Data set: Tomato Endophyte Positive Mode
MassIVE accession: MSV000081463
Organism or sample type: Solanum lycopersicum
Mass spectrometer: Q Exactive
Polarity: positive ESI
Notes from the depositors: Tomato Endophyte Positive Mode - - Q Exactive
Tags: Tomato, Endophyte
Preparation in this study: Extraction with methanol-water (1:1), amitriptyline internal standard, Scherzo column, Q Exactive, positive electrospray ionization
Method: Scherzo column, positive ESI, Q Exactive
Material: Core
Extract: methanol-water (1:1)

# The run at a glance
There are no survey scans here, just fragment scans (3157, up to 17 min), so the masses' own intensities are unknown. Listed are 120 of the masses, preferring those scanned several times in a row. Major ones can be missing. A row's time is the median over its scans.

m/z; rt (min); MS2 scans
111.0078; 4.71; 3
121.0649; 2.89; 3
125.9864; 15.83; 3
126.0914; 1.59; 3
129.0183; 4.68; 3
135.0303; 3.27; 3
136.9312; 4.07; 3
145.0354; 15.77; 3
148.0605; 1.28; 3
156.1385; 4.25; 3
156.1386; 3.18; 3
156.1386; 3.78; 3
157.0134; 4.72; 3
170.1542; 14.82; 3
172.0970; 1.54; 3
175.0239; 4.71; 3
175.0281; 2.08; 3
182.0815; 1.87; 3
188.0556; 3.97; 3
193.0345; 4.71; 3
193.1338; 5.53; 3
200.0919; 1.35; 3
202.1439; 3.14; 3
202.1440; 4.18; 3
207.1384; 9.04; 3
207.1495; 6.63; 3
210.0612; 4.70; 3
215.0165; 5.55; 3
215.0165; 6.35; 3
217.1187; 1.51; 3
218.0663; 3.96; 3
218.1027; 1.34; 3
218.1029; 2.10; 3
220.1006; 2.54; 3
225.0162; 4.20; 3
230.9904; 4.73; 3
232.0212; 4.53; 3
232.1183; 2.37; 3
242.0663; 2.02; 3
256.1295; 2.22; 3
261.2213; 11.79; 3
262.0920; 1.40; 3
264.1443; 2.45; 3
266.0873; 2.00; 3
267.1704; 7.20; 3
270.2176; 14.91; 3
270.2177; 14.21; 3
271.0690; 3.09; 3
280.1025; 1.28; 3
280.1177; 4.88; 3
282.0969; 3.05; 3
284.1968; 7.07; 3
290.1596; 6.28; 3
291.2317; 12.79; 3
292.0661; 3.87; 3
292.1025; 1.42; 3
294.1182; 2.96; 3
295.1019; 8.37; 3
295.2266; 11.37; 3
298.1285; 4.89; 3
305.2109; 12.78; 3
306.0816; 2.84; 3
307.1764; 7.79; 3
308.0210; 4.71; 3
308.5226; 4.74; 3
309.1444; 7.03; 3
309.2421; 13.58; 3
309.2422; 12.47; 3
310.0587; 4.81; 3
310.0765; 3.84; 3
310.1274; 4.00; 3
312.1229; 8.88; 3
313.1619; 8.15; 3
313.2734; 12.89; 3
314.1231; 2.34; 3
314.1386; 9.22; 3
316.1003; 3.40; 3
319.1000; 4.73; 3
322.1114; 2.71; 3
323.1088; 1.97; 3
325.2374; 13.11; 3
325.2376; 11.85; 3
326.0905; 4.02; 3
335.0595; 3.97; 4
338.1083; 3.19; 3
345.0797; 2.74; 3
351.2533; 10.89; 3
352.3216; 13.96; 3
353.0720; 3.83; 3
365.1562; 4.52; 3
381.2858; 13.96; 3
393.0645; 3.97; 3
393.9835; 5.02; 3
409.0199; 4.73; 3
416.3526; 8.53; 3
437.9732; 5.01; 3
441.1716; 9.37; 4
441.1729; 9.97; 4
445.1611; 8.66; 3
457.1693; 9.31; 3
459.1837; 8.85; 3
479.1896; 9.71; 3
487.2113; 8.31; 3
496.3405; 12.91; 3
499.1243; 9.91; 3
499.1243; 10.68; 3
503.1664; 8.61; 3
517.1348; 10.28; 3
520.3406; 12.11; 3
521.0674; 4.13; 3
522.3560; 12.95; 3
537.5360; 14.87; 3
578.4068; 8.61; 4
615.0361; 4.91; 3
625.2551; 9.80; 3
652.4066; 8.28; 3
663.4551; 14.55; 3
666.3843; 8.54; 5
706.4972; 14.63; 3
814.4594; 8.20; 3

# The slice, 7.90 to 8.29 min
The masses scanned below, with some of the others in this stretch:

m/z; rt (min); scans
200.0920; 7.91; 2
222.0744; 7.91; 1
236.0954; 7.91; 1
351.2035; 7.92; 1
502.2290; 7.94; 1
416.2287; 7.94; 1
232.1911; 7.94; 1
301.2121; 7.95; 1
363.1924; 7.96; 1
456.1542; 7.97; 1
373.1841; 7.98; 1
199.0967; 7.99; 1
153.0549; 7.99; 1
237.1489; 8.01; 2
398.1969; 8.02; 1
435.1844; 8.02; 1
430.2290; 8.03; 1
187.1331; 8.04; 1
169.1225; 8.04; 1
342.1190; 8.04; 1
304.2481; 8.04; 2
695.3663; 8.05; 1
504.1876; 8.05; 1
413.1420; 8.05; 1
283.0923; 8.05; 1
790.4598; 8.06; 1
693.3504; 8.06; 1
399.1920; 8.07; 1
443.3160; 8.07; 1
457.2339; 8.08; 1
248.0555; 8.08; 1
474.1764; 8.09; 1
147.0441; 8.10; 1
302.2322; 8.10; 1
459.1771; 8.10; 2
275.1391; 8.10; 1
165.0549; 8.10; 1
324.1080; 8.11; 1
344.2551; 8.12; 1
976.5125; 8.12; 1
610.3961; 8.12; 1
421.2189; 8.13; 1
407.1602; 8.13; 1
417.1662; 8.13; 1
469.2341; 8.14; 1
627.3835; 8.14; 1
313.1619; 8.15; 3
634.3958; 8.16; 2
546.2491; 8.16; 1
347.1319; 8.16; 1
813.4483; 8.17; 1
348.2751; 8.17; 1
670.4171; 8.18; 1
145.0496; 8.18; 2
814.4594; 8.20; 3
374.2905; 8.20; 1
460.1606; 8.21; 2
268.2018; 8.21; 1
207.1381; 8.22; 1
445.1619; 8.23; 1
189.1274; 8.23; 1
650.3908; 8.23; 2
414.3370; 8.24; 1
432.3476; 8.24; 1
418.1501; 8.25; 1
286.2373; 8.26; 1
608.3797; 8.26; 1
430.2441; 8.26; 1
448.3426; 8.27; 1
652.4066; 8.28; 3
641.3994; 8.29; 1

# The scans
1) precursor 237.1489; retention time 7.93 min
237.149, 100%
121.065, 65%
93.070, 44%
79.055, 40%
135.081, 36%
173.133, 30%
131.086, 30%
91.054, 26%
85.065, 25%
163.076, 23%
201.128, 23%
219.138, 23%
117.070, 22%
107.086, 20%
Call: Composition C14H21O3+; not identified further.
Annotated peaks: 237.149: C14H21O3+ precursor | 219.138: C14H19O2+ loss of H2O | 201.128: C14H17O+ loss of 2 H2O | 173.133: C13H17+ loss of CH2O2 + H2O | 163.076: C10H11O2+ loss of C4H10O | 135.081: C9H11O+ | 131.086: C10H11+ | 121.065: C8H9O+ | 117.070: C9H9+ | 107.086: C8H11+ | 93.070: C7H9+ | 91.054: C7H7+ | 85.065: C5H9O+ | 79.055: C6H7+

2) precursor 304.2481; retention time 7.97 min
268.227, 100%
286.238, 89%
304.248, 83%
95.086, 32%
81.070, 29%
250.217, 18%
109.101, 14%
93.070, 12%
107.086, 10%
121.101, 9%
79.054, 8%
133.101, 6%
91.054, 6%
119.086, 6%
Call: C16H34NO4+; most likely C16H33NO4 as [M+H]+. No structure assigned.
Annotated peaks: 304.248: C16H34NO4+ precursor | 286.238: C16H32NO3+ loss of H2O | 268.227: C16H30NO2+ loss of 2 H2O | 250.217: C16H28NO+ loss of 3 H2O | 133.101: C10H13+ | 121.101: C9H13+ | 119.086: C9H11+ | 109.101: C8H13+ | 107.086: C8H11+ | 95.086: C7H11+ | 93.070: C7H9+ | 91.054: C7H7+ | 81.070: C6H9+ | 79.054: C6H7+

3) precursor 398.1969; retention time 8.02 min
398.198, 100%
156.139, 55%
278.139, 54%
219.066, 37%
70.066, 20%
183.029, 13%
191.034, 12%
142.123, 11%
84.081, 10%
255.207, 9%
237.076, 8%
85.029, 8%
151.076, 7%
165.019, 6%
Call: Candidate ion formulas, none certain: C23H28NO5+, score 0.86. If C23H28NO5+: assigned ions: 278.139 C15H20NO4+, 237.076 C12H13O5+, 219.066 C12H11O4+, 191.034 C10H7O4+, 183.029 C8H7O5+, 165.019 C8H5O4+, 156.139 C9H18NO+, 151.076 C9H11O2+, 142.123 C8H16NO+, 85.029 C4H5O2+, 84.081 C5H10N+, 70.066 C4H8N+.

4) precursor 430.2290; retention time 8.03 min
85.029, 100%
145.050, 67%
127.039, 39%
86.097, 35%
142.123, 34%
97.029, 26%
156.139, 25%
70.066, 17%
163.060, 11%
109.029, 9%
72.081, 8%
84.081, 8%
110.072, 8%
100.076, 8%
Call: Composition C17H36NO11+; not identified further. Class: Fatty Acyls.
Annotated peaks: 163.060: C6H11O5+ | 156.139: C9H18NO+ | 145.050: C6H9O4+ | 127.039: C6H7O3+ | 109.029: C6H5O2+ | 97.029: C5H5O2+ | 85.029: C4H5O2+

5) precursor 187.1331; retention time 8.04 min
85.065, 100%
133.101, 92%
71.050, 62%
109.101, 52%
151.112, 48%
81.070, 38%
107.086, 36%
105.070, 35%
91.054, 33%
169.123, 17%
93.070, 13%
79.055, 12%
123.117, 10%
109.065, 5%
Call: Composition C10H19O3+; not identified further.
Annotated peaks: 169.123: C10H17O2+ loss of H2O | 151.112: C10H15O+ loss of 2 H2O | 133.101: C10H13+ loss of 3 H2O | 123.117: C9H15+ loss of CH2O2 + H2O | 109.101: C8H13+ loss of C2H6O3 | 109.065: C7H9O+ | 107.086: C8H11+ | 105.070: C8H9+ | 93.070: C7H9+ | 91.054: C7H7+ | 85.065: C5H9O+ | 81.070: C6H9+ | 79.055: C6H7+ | 71.050: C4H7O+

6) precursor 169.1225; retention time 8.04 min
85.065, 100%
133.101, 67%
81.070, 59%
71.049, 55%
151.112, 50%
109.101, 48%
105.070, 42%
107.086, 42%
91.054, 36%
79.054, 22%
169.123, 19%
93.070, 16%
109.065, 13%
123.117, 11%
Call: Composition C10H17O2+; not identified further.
Annotated peaks: 169.123: C10H17O2+ precursor | 151.112: C10H15O+ loss of H2O | 133.101: C10H13+ loss of 2 H2O | 123.117: C9H15+ loss of CH2O2 | 109.101: C8H13+ loss of C2H4O2 | 109.065: C7H9O+ loss of C3H8O | 107.086: C8H11+ loss of C2H6O2 | 105.070: C8H9+ | 93.070: C7H9+ loss of C3H8O2 | 91.054: C7H7+ | 85.065: C5H9O+ loss of C5H8O | 81.070: C6H9+ loss of C4H8O2 | 79.054: C6H7+ loss of C4H10O2 | 71.049: C4H7O+ loss of C6H10O

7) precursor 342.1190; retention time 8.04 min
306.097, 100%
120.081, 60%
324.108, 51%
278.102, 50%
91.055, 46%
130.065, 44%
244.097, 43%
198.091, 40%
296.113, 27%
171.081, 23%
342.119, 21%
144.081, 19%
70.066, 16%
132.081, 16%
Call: C15H20NO8+; most likely C15H19NO8 as [M+H]+. No structure assigned. Class: Carboxylic acids and derivatives.
Chance of each structure for C15H19NO8 [M+H]+: 13% O=C(O)C(Cc1ccccc1)NCC(=O)C(O)C(O)C(O)C(=O)O | 11% O=C(O)C(Cc1ccccc1)NC(=O)C1OC(O)C(O)C(O)C1O (in silico) | 76% none of these
Annotated peaks: 342.119: C15H20NO8+ precursor | 324.108: C15H18NO7+ loss of H2O | 306.097: C15H16NO6+ loss of 2 H2O | 296.113: C14H18NO6+ loss of CH2O2 | 278.102: C14H16NO5+ loss of CH2O2 + H2O | 244.097: C14H14NO3+ | 198.091: C13H12NO+ | 171.081: C12H11O+ | 144.081: C10H10N+ | 132.081: C9H10N+ | 130.065: C9H8N+ | 120.081: C8H10N+ | 91.055: C7H7+

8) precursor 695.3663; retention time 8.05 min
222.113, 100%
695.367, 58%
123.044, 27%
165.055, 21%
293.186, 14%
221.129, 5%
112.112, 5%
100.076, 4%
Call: Composition C37H51N4O9+; not identified further. Class: Phenols.
Annotated peaks: 695.367: C37H51N4O9+ precursor | 293.186: C16H25N2O3+ | 222.113: C12H16NO3+ | 221.129: C12H17N2O2+ | 165.055: C9H9O3+ | 123.044: C7H7O2+ | 112.112: C7H14N+ | 100.076: C5H10NO+

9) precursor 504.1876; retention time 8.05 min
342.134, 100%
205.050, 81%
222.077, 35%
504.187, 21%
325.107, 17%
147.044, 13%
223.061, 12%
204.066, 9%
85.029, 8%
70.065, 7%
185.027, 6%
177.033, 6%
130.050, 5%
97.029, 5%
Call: C25H30NO10+; most likely C25H29NO10 as [M+H]+. No structure assigned.
Annotated peaks: 504.187: C25H30NO10+ precursor | 342.134: C19H20NO5+ | 325.107: C19H17O5+ | 223.061: C11H11O5+ | 222.077: C11H12NO4+ | 205.050: C11H9O4+ | 204.066: C11H10NO3+ | 147.044: C9H7O2+ | 130.050: C5H8NO3+ | 97.029: C5H5O2+ | 85.029: C4H5O2+ | 70.065: C4H8N+

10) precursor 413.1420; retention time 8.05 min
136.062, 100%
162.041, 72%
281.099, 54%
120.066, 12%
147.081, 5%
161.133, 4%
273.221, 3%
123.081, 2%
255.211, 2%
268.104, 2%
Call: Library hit: N6-Threonylcarbamoyladenosine; C15H20N6O8; [M+H]+; c12ncn(C3OC(CO)C(O)C3O)c1ncnc2NC(=O)NC(C(=O)O)C(C)O. Class: Purine nucleosides.
Annotated peaks: 281.099: C10H13N6O4+ from *n1cnc2c(NC(=O)NC(C(=O)O)C(C)O)ncnc21 | 162.041: C6H4N5O+ | 136.062: C5H6N5+ protonated adenine | 120.066: C4H10NO3+ from *NC(C(=O)O)C(C)O

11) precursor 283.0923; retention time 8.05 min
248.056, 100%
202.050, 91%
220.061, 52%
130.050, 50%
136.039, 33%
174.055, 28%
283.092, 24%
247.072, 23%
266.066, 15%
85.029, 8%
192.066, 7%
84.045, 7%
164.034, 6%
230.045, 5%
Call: Composition C12H15N2O6+; not identified further. Class: Carboxylic acids and derivatives.
Annotated peaks: 283.092: C12H15N2O6+ precursor | 266.066: C12H12NO6+ loss of NH3 | 248.056: C12H10NO5+ loss of H2O + NH3 | 247.072: C12H11N2O4+ loss of 2 H2O | 230.045: C12H8NO4+ loss of 2 H2O + NH3 | 220.061: C11H10NO4+ loss of CH5NO2 | 202.050: C11H8NO3+ | 192.066: C10H10NO3+ loss of C2H5NO3 | 174.055: C10H8NO2+ | 164.034: C8H6NO3+ | 136.039: C7H6NO2+ | 130.050: C5H8NO3+ | 85.029: C4H5O2+ | 84.045: C4H6NO+

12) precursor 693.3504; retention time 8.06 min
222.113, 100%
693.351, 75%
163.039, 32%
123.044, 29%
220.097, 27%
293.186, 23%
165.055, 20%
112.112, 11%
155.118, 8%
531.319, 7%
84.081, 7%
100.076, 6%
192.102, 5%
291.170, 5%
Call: Likely O=C(C=Cc1ccc(O)c(O)c1)NCCCN(CCCCNCCCNC(=O)CCc1ccc(O)c(O)c1)C(=O)CCc1ccc(O)c(O)c1 (C37H48N4O9, [M+H]+). Class: Phenols.
Chance of each structure for C37H48N4O9 [M+H]+: 76% O=C(C=Cc1ccc(O)c(O)c1)NCCCN(CCCCNCCCNC(=O)CCc1ccc(O)c(O)c1)C(=O)CCc1ccc(O)c(O)c1 | 24% none of these
Annotated peaks: 693.351: C37H49N4O9+ precursor | 531.319: C28H43N4O6+ | 293.186: C16H25N2O3+ from *CCCCNCCCNC(=O)CCc1ccc(O)c(O)c1 | 291.170: C16H23N2O3+ | 222.113: C12H16NO3+ | 220.097: C12H14NO3+ | 192.102: C11H14NO2+ | 165.055: C9H9O3+ | 163.039: C9H7O3+ caffeoyl acylium | 155.118: C8H15N2O+ | 123.044: C7H7O2+ from *Cc1ccc(O)c(O)c1 | 112.112: C7H14N+ | 100.076: C5H10NO+ | 84.081: C5H10N+

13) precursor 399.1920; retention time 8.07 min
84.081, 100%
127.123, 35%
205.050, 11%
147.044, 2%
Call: C22H27N2O5+; most likely C22H26N2O5 as [M+H]+. No structure assigned.
Chance of each structure for C22H26N2O5 [M+H]+: 16% CN1CCN(CCOc2cc(O)c3c(c2)OC(c2ccc(O)cc2)CC3=O)CC1 (in silico) | 84% none of these
Annotated peaks: 205.050: C11H9O4+ | 127.123: C7H15N2+ | 84.081: C5H10N+

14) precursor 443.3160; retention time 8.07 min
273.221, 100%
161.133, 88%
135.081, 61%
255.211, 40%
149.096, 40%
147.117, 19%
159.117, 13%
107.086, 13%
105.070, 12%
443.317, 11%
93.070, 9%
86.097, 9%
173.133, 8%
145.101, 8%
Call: Composition C28H43O4+; not identified further.
Annotated peaks: 443.317: C28H43O4+ precursor | 273.221: C19H29O+ | 255.211: C19H27+ | 173.133: C13H17+ | 161.133: C12H17+ | 159.117: C12H15+ | 149.096: C10H13O+ | 147.117: C11H15+ | 145.101: C11H13+ | 135.081: C9H11O+ | 107.086: C8H11+ | 105.070: C8H9+ | 93.070: C7H9+

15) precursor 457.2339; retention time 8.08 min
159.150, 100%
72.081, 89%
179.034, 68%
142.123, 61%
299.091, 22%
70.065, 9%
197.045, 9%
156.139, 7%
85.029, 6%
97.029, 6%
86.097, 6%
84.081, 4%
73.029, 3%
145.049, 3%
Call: Candidate ion formulas, none certain: C25H33N2O6+, score 0.66. If C25H33N2O6+: fragments: 299.091 C17H15O5+, 197.045 C9H9O5+, 179.034 C9H7O4+, 159.150 C8H19N2O+, 156.139 C9H18NO+, 142.123 C8H16NO+, 97.029 C5H5O2+, 86.097 C5H12N+, 85.029 C4H5O2+, 72.081 C4H10N+, 70.065 C4H8N+.

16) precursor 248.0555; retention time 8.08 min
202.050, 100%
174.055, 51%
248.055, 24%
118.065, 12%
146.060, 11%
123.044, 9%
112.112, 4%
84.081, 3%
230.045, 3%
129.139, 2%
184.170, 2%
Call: Composition C12H10NO5+; not identified further.
Annotated peaks: 248.055: C12H10NO5+ precursor | 202.050: C11H8NO3+ loss of CH2O2 | 174.055: C10H8NO2+ loss of C2H2O3 | 146.060: C9H8NO+ | 123.044: C7H7O2+ | 118.065: C8H8N+

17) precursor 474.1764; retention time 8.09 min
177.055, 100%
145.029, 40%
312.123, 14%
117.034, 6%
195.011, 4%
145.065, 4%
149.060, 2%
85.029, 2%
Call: Tentative composition C24H28NO9+.
Annotated peaks: 312.123: C18H18NO4+ | 177.055: C10H9O3+ | 145.065: C10H9O+ | 145.029: C9H5O2+ | 117.034: C8H5O+

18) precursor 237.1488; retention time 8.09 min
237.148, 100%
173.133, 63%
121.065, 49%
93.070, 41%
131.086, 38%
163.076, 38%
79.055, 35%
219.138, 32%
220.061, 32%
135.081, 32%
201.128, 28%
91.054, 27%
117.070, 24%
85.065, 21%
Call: Composition C14H21O3+; not identified further.
Annotated peaks: 237.148: C14H21O3+ precursor | 219.138: C14H19O2+ loss of H2O | 201.128: C14H17O+ loss of 2 H2O | 173.133: C13H17+ loss of CH2O2 + H2O | 163.076: C10H11O2+ loss of C4H10O | 135.081: C9H11O+ | 131.086: C10H11+ | 121.065: C8H9O+ | 117.070: C9H9+ | 93.070: C7H9+ | 91.054: C7H7+ | 85.065: C5H9O+ | 79.055: C6H7+

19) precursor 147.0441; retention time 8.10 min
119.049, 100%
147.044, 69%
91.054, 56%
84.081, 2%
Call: Composition C9H7O2+; not identified further.
Annotated peaks: 147.044: C9H7O2+ precursor | 119.049: C8H7O+ loss of CO | 91.054: C7H7+ loss of C2O2

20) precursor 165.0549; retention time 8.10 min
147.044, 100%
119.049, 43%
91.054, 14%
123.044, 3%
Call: Composition C9H9O3+; not identified further.
Annotated peaks: 147.044: C9H7O2+ loss of H2O | 119.049: C8H7O+ loss of CH2O2 | 91.054: C7H7+ loss of C2H2O3

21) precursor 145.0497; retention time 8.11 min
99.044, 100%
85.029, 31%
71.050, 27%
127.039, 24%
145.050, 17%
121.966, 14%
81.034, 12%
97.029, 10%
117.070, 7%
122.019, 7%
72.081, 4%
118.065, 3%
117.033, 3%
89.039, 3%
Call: Composition C6H9O4+; not identified further.
Annotated peaks: 145.050: C6H9O4+ precursor | 127.039: C6H7O3+ loss of H2O | 99.044: C5H7O2+ loss of CH2O2 | 97.029: C5H5O2+ loss of CH4O2 | 85.029: C4H5O2+ loss of C2H4O2 | 81.034: C5H5O+ loss of CH2O2 + H2O | 71.050: C4H7O+ loss of C2H2O3

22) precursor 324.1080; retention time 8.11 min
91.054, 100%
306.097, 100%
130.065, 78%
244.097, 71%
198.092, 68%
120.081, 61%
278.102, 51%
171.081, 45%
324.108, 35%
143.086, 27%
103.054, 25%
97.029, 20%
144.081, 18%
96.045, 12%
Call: Elutes with scan 7, and together they fit one molecule, C15H19NO8, as [M+H]+ there and [M+H-H2O]+ here. So this ion is probably C15H18NO7+.
Chance of each structure: 8% O=C(O)C(Cc1ccccc1)NC(=O)C1OC(O)C(O)C(O)C1O as [M+H-H2O]+ (in silico) | 4% O=C(O)C(Cc1ccccc1)NCC(=O)C1OC(=O)C(O)C1O as [M+H]+ | 88% none of these
Annotated peaks: 324.108: C15H18NO7+ precursor | 306.097: C15H16NO6+ loss of H2O | 278.102: C14H16NO5+ loss of CH2O2 | 244.097: C14H14NO3+ loss of CH4O4 | 198.092: C13H12NO+ | 171.081: C12H11O+ | 144.081: C10H10N+ | 143.086: C11H11+ | 130.065: C9H8N+ | 120.081: C8H10N+ | 103.054: C8H7+ | 97.029: C5H5O2+ | 96.045: C5H6NO+ | 91.054: C7H7+

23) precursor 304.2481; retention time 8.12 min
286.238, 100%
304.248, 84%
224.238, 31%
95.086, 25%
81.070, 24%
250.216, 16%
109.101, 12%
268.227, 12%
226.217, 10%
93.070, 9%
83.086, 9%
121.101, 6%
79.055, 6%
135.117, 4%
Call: C16H34NO4+; most likely C16H33NO4 as [M+H]+. No structure assigned.
Annotated peaks: 304.248: C16H34NO4+ precursor | 286.238: C16H32NO3+ loss of H2O | 268.227: C16H30NO2+ loss of 2 H2O | 250.216: C16H28NO+ loss of 3 H2O | 226.217: C14H28NO+ loss of C2H6O3 | 224.238: C15H30N+ loss of CH4O4 | 135.117: C10H15+ | 121.101: C9H13+ | 109.101: C8H13+ | 95.086: C7H11+ | 93.070: C7H9+ | 83.086: C6H11+ | 81.070: C6H9+ | 79.055: C6H7+

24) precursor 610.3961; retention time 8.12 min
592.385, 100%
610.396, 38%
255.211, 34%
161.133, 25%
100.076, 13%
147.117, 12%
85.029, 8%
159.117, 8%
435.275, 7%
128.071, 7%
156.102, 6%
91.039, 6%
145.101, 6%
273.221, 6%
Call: C33H56NO9+; most likely C33H55NO9 as [M+H]+. No structure assigned. Class: Steroids and steroid derivatives.
Chance of each structure for C33H55NO9 [M+H]+: 14% CC1C2C(CC3C4CCC5CC(OC6OC(CO)C(O)C(O)C6O)CCC5(C)C4CCC32C)OC12NCC(CO)CC2O (in silico) | 86% none of these
Annotated peaks: 610.396: C33H56NO9+ precursor | 592.385: C33H54NO8+ loss of H2O | 435.275: C25H39O6+ | 273.221: C19H29O+ | 255.211: C19H27+ | 161.133: C12H17+ | 159.117: C12H15+ | 156.102: C8H14NO2+ | 147.117: C11H15+ | 145.101: C11H13+ | 128.071: C6H10NO2+ | 100.076: C5H10NO+ | 91.039: C3H7O3+ | 85.029: C4H5O2+

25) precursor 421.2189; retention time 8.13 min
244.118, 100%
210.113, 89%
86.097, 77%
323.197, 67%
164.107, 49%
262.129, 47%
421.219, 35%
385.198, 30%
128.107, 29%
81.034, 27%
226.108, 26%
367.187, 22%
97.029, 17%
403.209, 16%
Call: C18H33N2O9+; most likely C18H32N2O9 as [M+H]+. No structure assigned. Class: Carboxylic acids and derivatives.
Annotated peaks: 421.219: C18H33N2O9+ precursor | 403.209: C18H31N2O8+ loss of H2O | 385.198: C18H29N2O7+ loss of 2 H2O | 367.187: C18H27N2O6+ loss of 3 H2O | 323.197: C17H27N2O4+ | 262.129: C11H20NO6+ | 244.118: C11H18NO5+ | 226.108: C11H16NO4+ | 210.113: C11H16NO3+ | 164.107: C10H14NO+ | 128.107: C7H14NO+ | 97.029: C5H5O2+ | 86.097: C5H12N+ | 81.034: C5H5O+

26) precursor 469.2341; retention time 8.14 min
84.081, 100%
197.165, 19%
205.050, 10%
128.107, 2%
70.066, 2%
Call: Tentative composition C26H33N2O6+.
Annotated peaks: 205.050: C11H9O4+ | 197.165: C11H21N2O+ | 84.081: C5H10N+

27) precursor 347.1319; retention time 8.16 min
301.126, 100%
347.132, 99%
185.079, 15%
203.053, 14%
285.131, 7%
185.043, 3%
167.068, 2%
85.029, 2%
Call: C13H24NaO9+; most likely C13H24O9 as [M+Na]+. No structure assigned.
Chance of each structure for C13H24O9 [M+Na]+: 11% O=C(O)C(O)CCCCCOC1OC(CO)C(O)C(O)C1O (in silico) | 89% none of these
Annotated peaks: 347.132: C13H24NaO9+ precursor | 301.126: C12H22NaO7+ loss of CH2O2 | 285.131: C12H22NaO6+ loss of CH2O3 | 203.053: C6H12NaO6+ | 185.079: C7H14NaO4+

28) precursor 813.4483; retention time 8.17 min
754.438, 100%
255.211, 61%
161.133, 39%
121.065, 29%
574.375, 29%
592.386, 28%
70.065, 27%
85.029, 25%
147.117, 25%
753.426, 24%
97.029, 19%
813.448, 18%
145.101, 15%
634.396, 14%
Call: Tentative composition C41H66NO15+. What was isolated is the M+1 isotope of that ion.

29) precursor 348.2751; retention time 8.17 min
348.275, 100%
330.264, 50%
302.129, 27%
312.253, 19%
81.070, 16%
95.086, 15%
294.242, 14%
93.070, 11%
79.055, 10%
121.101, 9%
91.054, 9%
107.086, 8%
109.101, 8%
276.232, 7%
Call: C18H38NO5+; most likely C18H37NO5 as [M+H]+. No structure assigned.
Annotated peaks: 348.275: C18H38NO5+ precursor | 330.264: C18H36NO4+ loss of H2O | 312.253: C18H34NO3+ loss of 2 H2O | 294.242: C18H32NO2+ loss of 3 H2O | 276.232: C18H30NO+ | 121.101: C9H13+ | 109.101: C8H13+ | 107.086: C8H11+ | 95.086: C7H11+ | 93.070: C7H9+ | 91.054: C7H7+ | 81.070: C6H9+ | 79.055: C6H7+

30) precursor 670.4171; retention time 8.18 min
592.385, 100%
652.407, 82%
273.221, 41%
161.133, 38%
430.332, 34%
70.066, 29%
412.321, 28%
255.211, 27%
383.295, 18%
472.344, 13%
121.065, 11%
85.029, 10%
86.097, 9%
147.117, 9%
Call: Composition C35H60NO11+; not identified further. Class: Steroids and steroid derivatives.
Annotated peaks: 652.407: C35H58NO10+ loss of H2O | 592.385: C33H54NO8+ loss of C2H6O3 | 472.344: C29H46NO4+ | 430.332: C27H44NO3+ | 412.321: C27H42NO2+ | 383.295: C26H39O2+ | 273.221: C19H29O+ | 255.211: C19H27+ | 161.133: C12H17+ | 147.117: C11H15+ | 121.065: C8H9O+ | 86.097: C5H12N+ | 85.029: C4H5O2+ | 70.066: C4H8N+

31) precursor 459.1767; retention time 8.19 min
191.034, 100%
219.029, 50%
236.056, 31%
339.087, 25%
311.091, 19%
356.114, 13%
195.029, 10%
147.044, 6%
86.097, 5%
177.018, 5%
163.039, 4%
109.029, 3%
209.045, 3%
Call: Composition C23H27N2O8+; not identified further. Another ion of the same compound would help confirm this.
Annotated peaks: 356.114: C19H18NO6+ | 339.087: C19H15O6+ | 311.091: C18H15O5+ | 236.056: C11H10NO5+ | 219.029: C11H7O5+ | 195.029: C9H7O5+ | 191.034: C10H7O4+ | 177.018: C9H5O4+ | 147.044: C9H7O2+ | 86.097: C5H12N+

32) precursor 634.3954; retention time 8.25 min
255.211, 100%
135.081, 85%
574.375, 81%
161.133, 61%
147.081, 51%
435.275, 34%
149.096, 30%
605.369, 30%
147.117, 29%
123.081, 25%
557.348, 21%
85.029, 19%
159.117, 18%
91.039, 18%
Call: Tentative composition C35H56NO9+.
Annotated peaks: 605.369: C34H53O9+ loss of CH3N | 574.375: C33H52NO7+ loss of C2H4O2 | 557.348: C33H49O7+ loss of C2H7NO2 | 435.275: C25H39O6+ | 255.211: C19H27+ | 161.133: C12H17+ | 159.117: C12H15+ | 149.096: C10H13O+ | 147.117: C11H15+ | 147.081: C10H11O+ | 135.081: C9H11O+ | 123.081: C8H11O+ | 91.039: C3H7O3+ | 85.029: C4H5O2+

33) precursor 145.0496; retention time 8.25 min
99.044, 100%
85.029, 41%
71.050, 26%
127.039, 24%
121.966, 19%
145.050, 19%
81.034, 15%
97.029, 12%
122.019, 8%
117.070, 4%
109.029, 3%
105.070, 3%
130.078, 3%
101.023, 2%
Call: Composition C6H9O4+; not identified further.
Annotated peaks: 145.050: C6H9O4+ precursor | 127.039: C6H7O3+ loss of H2O | 99.044: C5H7O2+ loss of CH2O2 | 97.029: C5H5O2+ loss of CH4O2 | 85.029: C4H5O2+ loss of C2H4O2 | 81.034: C5H5O+ loss of CH2O2 + H2O | 71.050: C4H7O+ loss of C2H2O3

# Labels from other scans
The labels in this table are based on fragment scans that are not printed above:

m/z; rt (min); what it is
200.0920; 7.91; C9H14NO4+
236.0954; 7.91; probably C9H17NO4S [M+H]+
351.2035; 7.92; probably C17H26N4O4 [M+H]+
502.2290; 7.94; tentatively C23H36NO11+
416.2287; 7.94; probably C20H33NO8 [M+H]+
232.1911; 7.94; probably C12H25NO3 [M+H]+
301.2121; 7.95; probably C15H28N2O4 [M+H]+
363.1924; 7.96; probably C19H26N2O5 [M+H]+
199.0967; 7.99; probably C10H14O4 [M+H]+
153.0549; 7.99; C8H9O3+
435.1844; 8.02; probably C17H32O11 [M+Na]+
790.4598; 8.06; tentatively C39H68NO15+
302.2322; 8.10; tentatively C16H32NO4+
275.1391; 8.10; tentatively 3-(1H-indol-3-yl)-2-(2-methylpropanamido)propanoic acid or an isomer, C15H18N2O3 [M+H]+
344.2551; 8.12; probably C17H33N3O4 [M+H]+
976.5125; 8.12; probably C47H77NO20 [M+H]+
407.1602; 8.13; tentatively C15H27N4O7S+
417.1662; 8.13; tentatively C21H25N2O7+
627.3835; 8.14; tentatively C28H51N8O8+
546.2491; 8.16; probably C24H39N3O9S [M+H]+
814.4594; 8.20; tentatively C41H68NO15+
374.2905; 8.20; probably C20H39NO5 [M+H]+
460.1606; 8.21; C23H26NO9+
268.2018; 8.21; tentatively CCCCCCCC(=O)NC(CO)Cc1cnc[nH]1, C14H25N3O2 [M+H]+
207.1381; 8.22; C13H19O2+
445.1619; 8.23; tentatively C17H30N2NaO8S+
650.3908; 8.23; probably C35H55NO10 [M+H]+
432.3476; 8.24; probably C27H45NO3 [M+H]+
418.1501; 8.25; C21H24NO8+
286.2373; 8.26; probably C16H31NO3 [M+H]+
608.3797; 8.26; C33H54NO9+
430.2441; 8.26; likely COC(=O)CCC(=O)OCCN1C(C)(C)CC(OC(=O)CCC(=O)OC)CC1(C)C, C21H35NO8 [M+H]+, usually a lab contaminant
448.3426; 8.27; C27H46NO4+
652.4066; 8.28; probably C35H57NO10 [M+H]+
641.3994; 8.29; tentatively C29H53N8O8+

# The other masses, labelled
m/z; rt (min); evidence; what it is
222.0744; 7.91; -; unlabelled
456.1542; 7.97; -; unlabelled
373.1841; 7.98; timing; probably [M+Na]+ of the molecule that gives 351.2035 (C17H26N4O4)
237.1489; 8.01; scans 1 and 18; C14H21O3+
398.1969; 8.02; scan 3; unlabelled
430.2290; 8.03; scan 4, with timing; probably [M+NH4]+ of the molecule that gives 435.1844 (C17H32O11)
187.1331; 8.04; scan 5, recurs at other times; C10H19O3+ (perhaps background, or a peak's tail)
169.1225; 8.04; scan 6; C10H17O2+
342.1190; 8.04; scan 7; probably C15H19NO8 [M+H]+
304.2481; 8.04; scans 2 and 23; probably C16H33NO4 [M+H]+
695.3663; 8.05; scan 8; C37H51N4O9+
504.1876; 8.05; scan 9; probably C25H29NO10 [M+H]+
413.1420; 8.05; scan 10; putatively N6-Threonylcarbamoyladenosine, C15H20N6O8 [M+H]+
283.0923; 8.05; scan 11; C12H15N2O6+
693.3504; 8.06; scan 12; likely O=C(C=Cc1ccc(O)c(O)c1)NCCCN(CCCCNCCCNC(=O)CCc1ccc(O)c(O)c1)C(=O)CCc1ccc(O)c(O)c1, C37H48N4O9 [M+H]+
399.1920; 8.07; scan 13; probably C22H26N2O5 [M+H]+
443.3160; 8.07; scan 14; C28H43O4+
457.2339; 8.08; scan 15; unlabelled
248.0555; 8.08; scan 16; C12H10NO5+
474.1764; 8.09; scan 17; tentatively C24H28NO9+
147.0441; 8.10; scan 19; C9H7O2+
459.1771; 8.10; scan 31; probably C23H27N2O8+
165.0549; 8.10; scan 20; C9H9O3+
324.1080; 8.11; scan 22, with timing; probably [M+H-H2O]+ of the molecule that gives 342.1190 (C15H19NO8)
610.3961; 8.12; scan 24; probably C33H55NO9 [M+H]+
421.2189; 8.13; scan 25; probably C18H32N2O9 [M+H]+
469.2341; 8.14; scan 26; tentatively C26H33N2O6+
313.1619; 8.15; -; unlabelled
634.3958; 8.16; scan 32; tentatively C35H56NO9+
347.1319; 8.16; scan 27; probably C13H24O9 [M+Na]+
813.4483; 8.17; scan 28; perhaps an isotope peak of C41H66NO15+
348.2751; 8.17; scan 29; probably C18H37NO5 [M+H]+
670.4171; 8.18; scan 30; C35H60NO11+
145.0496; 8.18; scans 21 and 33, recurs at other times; C6H9O4+ (perhaps background, or a peak's tail)
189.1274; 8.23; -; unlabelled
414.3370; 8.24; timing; probably [M+H-H2O]+ of the molecule that gives 432.3476 (C27H45NO3)

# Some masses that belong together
- At 7.92 min, 2 masses probably come from one molecule, C17H26N4O4: 351.2035 [M+H]+ and 373.1841 [M+Na]+.
- At 8.02 min, 2 masses probably come from one molecule, C17H32O11: 435.1844 [M+Na]+ and 430.2290 [M+NH4]+.
- At 8.04 min, 2 masses probably come from one molecule, C15H19NO8: 342.1190 [M+H]+ and 324.1080 [M+H-H2O]+.
- At 8.24 min, 2 masses probably come from one molecule, C27H45NO3: 432.3476 [M+H]+ and 414.3370 [M+H-H2O]+.